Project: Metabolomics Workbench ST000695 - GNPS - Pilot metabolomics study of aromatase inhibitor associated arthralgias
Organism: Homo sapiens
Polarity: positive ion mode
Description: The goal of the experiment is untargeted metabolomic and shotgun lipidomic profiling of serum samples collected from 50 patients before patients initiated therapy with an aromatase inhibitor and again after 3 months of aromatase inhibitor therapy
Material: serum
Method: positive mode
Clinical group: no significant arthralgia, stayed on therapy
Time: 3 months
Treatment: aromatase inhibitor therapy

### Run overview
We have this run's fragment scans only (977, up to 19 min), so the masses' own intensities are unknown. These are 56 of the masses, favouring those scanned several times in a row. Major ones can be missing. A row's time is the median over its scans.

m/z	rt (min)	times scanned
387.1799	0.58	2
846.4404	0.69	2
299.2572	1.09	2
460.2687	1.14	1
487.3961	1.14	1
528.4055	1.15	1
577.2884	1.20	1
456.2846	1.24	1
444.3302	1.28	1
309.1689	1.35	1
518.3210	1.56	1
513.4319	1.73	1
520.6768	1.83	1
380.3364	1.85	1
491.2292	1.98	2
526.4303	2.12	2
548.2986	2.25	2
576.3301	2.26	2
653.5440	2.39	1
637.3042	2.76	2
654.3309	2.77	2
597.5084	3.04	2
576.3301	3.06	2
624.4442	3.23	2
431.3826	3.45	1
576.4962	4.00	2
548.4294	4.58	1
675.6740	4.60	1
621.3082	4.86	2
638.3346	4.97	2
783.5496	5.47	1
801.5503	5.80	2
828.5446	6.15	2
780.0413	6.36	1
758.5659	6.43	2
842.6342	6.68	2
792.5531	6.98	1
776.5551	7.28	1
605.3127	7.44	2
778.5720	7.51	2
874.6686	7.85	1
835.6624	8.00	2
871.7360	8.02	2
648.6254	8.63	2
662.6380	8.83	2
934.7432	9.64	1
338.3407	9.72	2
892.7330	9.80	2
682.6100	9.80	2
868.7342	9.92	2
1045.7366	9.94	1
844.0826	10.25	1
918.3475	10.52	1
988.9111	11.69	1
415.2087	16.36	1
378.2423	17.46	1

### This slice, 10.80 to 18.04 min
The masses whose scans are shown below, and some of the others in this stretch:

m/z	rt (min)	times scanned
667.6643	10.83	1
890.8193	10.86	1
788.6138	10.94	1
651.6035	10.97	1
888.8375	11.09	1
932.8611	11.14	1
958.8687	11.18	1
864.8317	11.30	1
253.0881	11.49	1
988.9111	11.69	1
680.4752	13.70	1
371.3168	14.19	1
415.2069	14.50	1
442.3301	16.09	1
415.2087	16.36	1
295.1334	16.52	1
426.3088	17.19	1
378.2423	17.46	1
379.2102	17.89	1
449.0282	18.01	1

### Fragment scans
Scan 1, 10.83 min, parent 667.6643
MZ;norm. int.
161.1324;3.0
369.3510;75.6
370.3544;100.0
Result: Formula candidates: C42H87N2O3+ 0.22.

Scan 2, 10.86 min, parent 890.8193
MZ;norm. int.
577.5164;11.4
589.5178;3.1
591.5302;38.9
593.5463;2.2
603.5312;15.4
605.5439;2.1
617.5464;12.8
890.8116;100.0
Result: Tentative composition C56H108NO6+. A better scan would help confirm this.

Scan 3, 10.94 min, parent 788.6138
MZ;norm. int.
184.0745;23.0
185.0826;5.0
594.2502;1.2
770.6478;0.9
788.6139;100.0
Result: C44H87NO8P+; most likely C44H86NO8P as [M+H]+. No structure assigned. Class: Glycerophospholipids.
Peaks: 184.0745 = C5H15NO4P+; 788.6139 = C44H87NO8P+ (precursor)

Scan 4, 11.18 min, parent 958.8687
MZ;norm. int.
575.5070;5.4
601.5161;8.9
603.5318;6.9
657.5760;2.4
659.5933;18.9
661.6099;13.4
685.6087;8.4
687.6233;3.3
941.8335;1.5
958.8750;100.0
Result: Tentative composition C61H116NO6+. A better scan would help confirm this.
Peaks: 575.5070 = C37H67O4+; 601.5161 = C39H69O4+; 603.5318 = C39H71O4+; 661.6099 = C43H81O4+; 958.8750 = C61H116NO6+ (precursor)

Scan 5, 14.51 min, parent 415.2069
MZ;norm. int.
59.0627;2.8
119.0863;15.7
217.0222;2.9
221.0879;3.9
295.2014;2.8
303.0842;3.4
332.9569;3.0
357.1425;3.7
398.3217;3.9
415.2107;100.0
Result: Tentative composition C22H32NaO6+.

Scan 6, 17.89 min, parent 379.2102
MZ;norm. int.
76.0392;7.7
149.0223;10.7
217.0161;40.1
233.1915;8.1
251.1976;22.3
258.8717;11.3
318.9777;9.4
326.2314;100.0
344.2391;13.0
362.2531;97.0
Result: Fragments with one fitting formula: 76.0392 C2H6NO2+.

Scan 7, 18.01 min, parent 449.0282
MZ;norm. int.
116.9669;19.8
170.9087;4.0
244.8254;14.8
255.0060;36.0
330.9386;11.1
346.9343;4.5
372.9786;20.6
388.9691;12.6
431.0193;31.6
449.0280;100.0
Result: Reads as inorganic or metal-containing ion.

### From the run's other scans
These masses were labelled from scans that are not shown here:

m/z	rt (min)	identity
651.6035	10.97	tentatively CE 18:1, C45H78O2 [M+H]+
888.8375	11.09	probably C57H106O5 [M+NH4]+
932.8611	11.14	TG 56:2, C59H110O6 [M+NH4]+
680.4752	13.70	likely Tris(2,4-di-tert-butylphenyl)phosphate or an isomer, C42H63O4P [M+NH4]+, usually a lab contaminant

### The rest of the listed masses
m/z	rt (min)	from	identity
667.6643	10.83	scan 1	unassigned
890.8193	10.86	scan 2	tentatively C56H108NO6+
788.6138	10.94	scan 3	probably C44H86NO8P [M+H]+
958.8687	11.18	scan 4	tentatively C61H116NO6+
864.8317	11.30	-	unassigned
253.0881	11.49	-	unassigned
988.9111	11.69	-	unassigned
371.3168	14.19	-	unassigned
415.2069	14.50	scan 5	tentatively C22H32NaO6+
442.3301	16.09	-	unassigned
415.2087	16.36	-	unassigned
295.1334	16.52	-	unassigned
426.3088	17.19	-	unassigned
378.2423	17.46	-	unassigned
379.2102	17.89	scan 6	unassigned
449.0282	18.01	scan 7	probably an inorganic or metal-containing ion